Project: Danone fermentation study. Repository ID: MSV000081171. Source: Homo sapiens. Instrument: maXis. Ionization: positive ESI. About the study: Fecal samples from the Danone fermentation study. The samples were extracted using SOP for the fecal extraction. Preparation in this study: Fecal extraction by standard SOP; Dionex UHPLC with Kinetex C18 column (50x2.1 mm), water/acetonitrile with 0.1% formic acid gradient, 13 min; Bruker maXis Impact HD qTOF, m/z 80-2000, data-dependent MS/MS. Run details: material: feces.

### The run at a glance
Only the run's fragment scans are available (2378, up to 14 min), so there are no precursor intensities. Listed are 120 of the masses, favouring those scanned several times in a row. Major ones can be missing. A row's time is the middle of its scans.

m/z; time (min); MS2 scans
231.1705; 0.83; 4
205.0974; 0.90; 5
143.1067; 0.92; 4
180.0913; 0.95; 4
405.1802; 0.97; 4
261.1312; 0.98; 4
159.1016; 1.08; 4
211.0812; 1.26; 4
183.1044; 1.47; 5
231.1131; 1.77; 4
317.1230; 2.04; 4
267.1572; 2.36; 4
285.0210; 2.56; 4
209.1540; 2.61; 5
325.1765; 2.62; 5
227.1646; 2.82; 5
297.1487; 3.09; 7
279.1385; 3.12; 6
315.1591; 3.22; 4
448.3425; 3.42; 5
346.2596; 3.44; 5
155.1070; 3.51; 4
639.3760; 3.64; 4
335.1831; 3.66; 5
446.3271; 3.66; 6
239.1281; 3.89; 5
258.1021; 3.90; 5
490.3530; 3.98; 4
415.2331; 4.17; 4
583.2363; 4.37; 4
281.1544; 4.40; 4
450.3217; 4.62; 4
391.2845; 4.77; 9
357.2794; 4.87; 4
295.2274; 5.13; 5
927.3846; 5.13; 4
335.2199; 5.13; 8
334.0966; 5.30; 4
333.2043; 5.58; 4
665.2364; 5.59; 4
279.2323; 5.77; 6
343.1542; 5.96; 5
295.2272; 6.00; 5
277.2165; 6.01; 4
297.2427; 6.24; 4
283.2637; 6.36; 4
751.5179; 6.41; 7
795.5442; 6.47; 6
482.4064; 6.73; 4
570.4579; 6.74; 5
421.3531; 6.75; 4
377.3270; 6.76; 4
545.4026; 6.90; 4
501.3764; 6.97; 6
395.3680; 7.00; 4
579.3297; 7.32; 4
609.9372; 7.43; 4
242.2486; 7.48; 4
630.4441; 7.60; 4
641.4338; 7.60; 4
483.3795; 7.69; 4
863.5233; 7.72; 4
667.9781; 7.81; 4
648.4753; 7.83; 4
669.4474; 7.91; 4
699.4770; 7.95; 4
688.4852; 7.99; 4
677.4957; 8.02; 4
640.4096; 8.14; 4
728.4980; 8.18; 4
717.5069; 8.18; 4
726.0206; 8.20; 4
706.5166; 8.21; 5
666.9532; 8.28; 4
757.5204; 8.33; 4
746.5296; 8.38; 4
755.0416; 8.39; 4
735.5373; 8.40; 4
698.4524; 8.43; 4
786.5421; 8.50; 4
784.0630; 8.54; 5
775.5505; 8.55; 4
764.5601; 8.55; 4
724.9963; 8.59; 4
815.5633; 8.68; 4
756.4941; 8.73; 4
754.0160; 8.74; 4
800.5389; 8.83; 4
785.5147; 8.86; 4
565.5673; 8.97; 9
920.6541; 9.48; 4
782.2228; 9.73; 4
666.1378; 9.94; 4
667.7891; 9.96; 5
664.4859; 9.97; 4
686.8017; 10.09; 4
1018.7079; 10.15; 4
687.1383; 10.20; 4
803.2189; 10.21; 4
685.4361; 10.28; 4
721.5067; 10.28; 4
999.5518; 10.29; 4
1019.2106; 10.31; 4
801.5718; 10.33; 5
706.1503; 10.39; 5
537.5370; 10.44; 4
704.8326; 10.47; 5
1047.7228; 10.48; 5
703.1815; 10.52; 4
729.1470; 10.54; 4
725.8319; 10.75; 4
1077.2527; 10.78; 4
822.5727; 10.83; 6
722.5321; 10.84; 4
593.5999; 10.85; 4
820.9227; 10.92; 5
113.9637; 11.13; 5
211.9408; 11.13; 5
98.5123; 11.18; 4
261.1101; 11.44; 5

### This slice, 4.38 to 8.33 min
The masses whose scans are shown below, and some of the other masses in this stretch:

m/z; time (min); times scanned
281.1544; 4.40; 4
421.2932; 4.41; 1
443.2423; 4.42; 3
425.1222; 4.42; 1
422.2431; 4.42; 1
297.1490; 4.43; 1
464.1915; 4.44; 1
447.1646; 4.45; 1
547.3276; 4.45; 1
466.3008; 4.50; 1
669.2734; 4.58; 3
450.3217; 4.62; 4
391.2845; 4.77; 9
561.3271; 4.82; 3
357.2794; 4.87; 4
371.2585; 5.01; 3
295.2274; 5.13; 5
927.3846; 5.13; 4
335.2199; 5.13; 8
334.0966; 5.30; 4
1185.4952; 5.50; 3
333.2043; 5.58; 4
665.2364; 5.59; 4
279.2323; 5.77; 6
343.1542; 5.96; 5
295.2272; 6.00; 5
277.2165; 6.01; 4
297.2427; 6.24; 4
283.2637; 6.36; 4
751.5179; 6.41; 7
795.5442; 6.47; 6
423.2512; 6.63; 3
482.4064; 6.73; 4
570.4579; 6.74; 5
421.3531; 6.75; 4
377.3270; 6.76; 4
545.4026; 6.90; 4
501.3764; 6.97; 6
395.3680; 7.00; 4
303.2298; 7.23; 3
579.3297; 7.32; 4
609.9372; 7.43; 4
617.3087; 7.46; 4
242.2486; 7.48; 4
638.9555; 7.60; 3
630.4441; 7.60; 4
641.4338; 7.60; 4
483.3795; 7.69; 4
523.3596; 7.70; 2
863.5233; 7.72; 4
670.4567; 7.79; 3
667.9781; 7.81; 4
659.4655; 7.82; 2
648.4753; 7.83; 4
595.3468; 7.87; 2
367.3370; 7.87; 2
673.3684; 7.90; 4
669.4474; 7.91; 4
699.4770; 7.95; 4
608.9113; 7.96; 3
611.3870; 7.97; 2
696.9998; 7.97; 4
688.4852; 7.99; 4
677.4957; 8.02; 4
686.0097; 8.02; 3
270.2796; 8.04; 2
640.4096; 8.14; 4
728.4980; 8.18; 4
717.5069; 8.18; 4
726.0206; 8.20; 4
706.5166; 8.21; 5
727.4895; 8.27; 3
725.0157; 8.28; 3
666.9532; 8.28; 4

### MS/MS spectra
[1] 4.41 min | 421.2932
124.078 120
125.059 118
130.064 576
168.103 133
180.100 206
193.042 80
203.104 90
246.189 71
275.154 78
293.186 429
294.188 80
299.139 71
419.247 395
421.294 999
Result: Tentative composition C25H41O5+. This scan alone may not settle the call. Much of the strong signal is not assigned to this ion.

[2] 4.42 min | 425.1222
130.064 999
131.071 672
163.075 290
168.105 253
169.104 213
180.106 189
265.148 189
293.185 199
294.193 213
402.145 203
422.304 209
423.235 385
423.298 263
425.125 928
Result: Fragments with one fitting formula: 131.071 C6H11O3+. No formula scored well. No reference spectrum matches.

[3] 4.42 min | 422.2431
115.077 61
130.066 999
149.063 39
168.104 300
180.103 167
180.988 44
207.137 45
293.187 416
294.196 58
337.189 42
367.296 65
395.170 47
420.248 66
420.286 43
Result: Ion C25H32N3O3+, likely [M+H]+ of C25H31N3O3; structure open. This scan alone may not settle the call.
Assigned peaks:
130.066: C9H8N+
180.103: C10H14NO2+
294.196: C19H24N3+

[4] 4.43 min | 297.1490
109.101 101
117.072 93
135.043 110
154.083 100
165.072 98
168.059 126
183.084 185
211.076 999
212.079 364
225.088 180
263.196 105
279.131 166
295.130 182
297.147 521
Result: Tentative composition C19H21O3+.

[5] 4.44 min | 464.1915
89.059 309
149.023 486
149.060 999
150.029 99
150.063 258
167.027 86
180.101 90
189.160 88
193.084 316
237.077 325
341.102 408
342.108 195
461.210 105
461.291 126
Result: Ion C23H30NO9+, likely [M+NH4]+ of C23H26O9; structure open. This scan alone may not settle the call.
Assigned peaks:
89.059: C4H9O2+
149.023: C8H5O3+
149.060: C9H9O2+
180.101: C10H14NO2+
342.108: C19H18O6+•

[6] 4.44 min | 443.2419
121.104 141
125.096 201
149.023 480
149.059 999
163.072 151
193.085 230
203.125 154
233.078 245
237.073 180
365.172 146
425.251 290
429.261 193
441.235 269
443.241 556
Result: The ion is C26H35O6+. This scan alone may not settle the call.

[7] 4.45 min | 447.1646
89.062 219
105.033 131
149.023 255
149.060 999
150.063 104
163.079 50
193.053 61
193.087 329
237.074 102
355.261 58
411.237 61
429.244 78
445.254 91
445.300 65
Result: Elutes with scan 5, and the two masses fit one molecule, C23H26O9, as [M+NH4]+ there and [M+H]+ here. The ion is then C23H27O9+.
Structure candidates for C23H26O9 [M+H]+, most likely first:
O=C(OCCOCCOCCOCCOC(=O)c1ccccc1C(=O)O)c1ccccc1 (in silico) 0.10
O=C(OCCOCCOC(=O)c1ccccc1C(=O)OCCOCCO)c1ccccc1 (in silico) 0.05
other 0.85
Assigned peaks:
105.033: C7H5O+
149.023: C8H5O3+
149.060: C9H9O2+

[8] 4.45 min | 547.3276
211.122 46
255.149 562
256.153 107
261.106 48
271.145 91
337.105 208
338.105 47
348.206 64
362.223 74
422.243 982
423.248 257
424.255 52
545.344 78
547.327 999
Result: Ion C32H43N4O4+, likely [M+H]+ of C32H42N4O4; structure open.
Assigned peaks:
211.122: C14H15N2+
255.149: C16H19N2O+
271.145: C16H19N2O2+
337.105: C18H15N3O4+•
348.206: C22H26N3O+
362.223: C23H28N3O+
422.243: C25H32N3O3+
547.327: C32H43N4O4+ precursor

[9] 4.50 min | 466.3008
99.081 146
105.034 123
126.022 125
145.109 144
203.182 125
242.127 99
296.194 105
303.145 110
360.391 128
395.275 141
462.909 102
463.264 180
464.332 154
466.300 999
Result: Tentative composition C26H44NO4S+. This scan alone may not settle the call.

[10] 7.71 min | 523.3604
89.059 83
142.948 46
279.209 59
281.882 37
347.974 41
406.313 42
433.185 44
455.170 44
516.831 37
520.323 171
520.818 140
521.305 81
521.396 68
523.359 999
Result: Tentative composition C28H52NaO7+. This scan alone may not settle the call.

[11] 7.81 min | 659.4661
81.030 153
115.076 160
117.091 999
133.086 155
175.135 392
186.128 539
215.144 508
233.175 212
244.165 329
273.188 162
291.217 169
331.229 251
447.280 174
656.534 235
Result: Fragments with one fitting formula: 133.086 C6H13O3+, 117.091 C6H13O2+, 115.076 C6H11O2+. No formula scored well. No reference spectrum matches.

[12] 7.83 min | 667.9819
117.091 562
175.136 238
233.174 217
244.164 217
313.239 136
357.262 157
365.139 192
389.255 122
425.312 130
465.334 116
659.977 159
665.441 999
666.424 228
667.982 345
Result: Fragments with one fitting formula: 117.091 C6H13O2+. No formula scored well. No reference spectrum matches.

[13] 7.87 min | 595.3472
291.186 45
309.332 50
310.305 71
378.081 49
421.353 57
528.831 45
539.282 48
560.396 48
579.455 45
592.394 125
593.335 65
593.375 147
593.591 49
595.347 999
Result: Tentative composition C30H52NaO10+. This ion alone may not settle the call.

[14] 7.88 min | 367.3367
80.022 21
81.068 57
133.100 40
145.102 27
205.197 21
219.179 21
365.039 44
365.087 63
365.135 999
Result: The ion is C27H43+. This scan alone may not settle the call. Much of the strong signal is not assigned to this ion.

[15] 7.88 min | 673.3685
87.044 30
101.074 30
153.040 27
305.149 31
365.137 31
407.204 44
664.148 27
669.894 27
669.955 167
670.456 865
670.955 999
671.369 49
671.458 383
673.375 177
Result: Tentative composition C39H54NaO8+. This ion alone may not settle the call. Much of the strong signal is not assigned to this ion.

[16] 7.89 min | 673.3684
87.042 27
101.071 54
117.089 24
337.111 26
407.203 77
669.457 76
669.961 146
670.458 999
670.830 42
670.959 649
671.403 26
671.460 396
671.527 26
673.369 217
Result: Tentative composition C39H54NaO8+. This ion alone may not settle the call. Much of the strong signal is not assigned to this ion.

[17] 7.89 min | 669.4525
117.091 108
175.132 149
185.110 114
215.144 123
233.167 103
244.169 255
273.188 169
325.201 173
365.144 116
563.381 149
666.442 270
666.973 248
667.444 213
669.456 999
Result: Fragments with one fitting formula: 117.091 C6H13O2+. No formula scored well. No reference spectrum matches.

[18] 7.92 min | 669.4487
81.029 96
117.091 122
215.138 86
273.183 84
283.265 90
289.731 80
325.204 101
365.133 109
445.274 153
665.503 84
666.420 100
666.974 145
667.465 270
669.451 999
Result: Fragments with one fitting formula: 117.091 C6H13O2+. No formula scored well. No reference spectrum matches.

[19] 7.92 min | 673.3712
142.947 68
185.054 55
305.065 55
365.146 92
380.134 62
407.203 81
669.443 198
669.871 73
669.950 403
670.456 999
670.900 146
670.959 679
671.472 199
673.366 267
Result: Tentative composition C39H54NaO8+. This ion alone may not settle the call. Much of the strong signal is not assigned to this ion.

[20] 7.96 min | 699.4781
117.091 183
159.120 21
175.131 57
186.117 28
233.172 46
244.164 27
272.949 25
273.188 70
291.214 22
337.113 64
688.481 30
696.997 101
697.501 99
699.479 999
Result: Tentative composition C40H68NaO8+. This ion alone may not settle the call.

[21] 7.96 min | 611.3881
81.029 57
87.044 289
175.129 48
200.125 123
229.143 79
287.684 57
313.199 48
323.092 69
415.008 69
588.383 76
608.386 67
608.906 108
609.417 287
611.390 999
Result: Fragments with one fitting formula: 87.044 C4H7O2+. No formula scored well. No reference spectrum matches.

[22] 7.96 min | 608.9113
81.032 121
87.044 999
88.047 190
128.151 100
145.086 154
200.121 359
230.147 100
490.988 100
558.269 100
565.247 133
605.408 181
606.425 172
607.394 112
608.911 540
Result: Fragments with one fitting formula: 145.086 C7H13O3+, 87.044 C4H7O2+. No formula scored well. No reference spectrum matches.

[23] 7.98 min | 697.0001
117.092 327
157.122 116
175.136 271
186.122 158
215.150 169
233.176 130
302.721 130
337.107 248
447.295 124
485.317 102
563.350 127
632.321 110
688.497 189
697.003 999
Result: Fragments with one fitting formula: 157.122 C9H17O2+. No formula scored well. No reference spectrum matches.

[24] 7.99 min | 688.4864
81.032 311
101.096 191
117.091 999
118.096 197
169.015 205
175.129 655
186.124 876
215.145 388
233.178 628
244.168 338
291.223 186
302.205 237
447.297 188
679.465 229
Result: Fragments with one fitting formula: 117.091 C6H13O2+, 101.096 C6H13O+. No formula scored well. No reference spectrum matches.

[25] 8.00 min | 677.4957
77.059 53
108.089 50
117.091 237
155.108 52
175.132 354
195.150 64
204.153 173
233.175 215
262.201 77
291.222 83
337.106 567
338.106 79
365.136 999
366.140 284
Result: Tentative composition C40H69O8+. This scan alone may not settle the call.

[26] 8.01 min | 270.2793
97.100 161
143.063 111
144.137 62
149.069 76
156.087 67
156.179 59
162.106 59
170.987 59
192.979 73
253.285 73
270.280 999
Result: Tentative composition C17H36NO+.

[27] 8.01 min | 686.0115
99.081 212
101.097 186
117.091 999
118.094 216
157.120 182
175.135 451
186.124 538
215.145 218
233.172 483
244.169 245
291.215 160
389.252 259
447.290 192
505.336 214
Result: Fragments with one fitting formula: 117.091 C6H13O2+, 101.097 C6H13O+, 99.081 C6H11O+. No formula scored well. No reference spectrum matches.

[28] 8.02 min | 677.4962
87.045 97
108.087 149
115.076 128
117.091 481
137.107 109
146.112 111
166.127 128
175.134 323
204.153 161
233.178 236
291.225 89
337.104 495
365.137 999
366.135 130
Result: Tentative composition C40H69O8+. This scan alone may not settle the call.

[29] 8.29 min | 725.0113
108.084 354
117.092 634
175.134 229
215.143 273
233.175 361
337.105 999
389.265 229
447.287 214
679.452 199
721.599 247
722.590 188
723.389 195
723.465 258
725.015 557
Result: No formula scored well. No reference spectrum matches.

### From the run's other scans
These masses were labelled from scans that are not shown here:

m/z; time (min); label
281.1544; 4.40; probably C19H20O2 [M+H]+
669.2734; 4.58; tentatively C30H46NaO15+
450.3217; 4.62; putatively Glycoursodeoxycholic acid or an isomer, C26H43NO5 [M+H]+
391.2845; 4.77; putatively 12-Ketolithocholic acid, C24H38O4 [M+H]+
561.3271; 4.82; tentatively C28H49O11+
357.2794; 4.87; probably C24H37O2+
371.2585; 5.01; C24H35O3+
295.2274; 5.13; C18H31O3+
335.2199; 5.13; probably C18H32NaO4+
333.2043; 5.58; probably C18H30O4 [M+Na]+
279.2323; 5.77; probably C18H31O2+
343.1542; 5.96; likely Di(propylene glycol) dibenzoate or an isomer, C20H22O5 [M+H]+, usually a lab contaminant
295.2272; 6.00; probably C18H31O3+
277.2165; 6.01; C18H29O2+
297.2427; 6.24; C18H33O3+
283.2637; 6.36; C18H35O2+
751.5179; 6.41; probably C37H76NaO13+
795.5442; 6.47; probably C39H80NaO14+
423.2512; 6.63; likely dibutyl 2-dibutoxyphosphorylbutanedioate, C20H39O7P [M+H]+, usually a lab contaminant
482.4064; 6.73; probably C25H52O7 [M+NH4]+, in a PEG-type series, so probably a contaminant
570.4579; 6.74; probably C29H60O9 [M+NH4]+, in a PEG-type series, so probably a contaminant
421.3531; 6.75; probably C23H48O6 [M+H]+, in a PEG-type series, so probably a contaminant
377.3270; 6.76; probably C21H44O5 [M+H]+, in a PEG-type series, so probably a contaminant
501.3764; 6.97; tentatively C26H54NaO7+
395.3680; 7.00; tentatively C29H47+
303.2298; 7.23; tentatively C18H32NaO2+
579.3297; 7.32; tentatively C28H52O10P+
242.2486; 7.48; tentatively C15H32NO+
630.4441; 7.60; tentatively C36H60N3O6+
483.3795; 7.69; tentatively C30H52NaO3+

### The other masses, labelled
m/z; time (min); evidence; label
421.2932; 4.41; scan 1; tentatively C25H41O5+ (the spectrum may be mixed)
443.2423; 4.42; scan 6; probably C26H35O6+
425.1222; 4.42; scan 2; no label
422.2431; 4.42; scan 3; probably C25H31N3O3 [M+H]+
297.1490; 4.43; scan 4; tentatively C19H21O3+
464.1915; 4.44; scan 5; probably C23H26O9 [M+NH4]+
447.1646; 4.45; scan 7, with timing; probably [M+H]+ of the molecule that gives 464.1915 (C23H26O9)
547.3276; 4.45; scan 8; probably C32H42N4O4 [M+H]+
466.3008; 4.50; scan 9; tentatively C26H44NO4S+
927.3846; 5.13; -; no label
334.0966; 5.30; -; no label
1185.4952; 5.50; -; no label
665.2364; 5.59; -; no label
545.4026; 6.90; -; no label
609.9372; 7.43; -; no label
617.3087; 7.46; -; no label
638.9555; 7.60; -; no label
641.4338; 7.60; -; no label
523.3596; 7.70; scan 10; tentatively C28H52NaO7+
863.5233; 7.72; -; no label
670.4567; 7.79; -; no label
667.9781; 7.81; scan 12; no label
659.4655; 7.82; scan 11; no label
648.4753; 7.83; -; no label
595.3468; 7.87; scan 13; tentatively C30H52NaO10+
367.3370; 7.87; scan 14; probably C27H43+ (the spectrum may be mixed)
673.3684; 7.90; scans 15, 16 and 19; tentatively C39H54NaO8+ (the spectrum may be mixed)
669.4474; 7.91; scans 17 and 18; no label
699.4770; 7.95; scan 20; tentatively C40H68NaO8+
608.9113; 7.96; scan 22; no label
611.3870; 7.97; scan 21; no label
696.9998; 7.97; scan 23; no label
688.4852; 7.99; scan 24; no label
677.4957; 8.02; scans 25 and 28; tentatively C40H69O8+
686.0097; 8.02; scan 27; no label
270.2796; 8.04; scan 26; tentatively C17H36NO+
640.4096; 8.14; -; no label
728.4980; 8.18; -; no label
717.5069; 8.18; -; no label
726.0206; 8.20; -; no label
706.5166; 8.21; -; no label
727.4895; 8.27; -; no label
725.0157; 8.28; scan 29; no label
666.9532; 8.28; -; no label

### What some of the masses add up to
- At 4.44 min, 2 masses probably come from one molecule, C23H26O9: 464.1915 [M+NH4]+ and 447.1646 [M+H]+.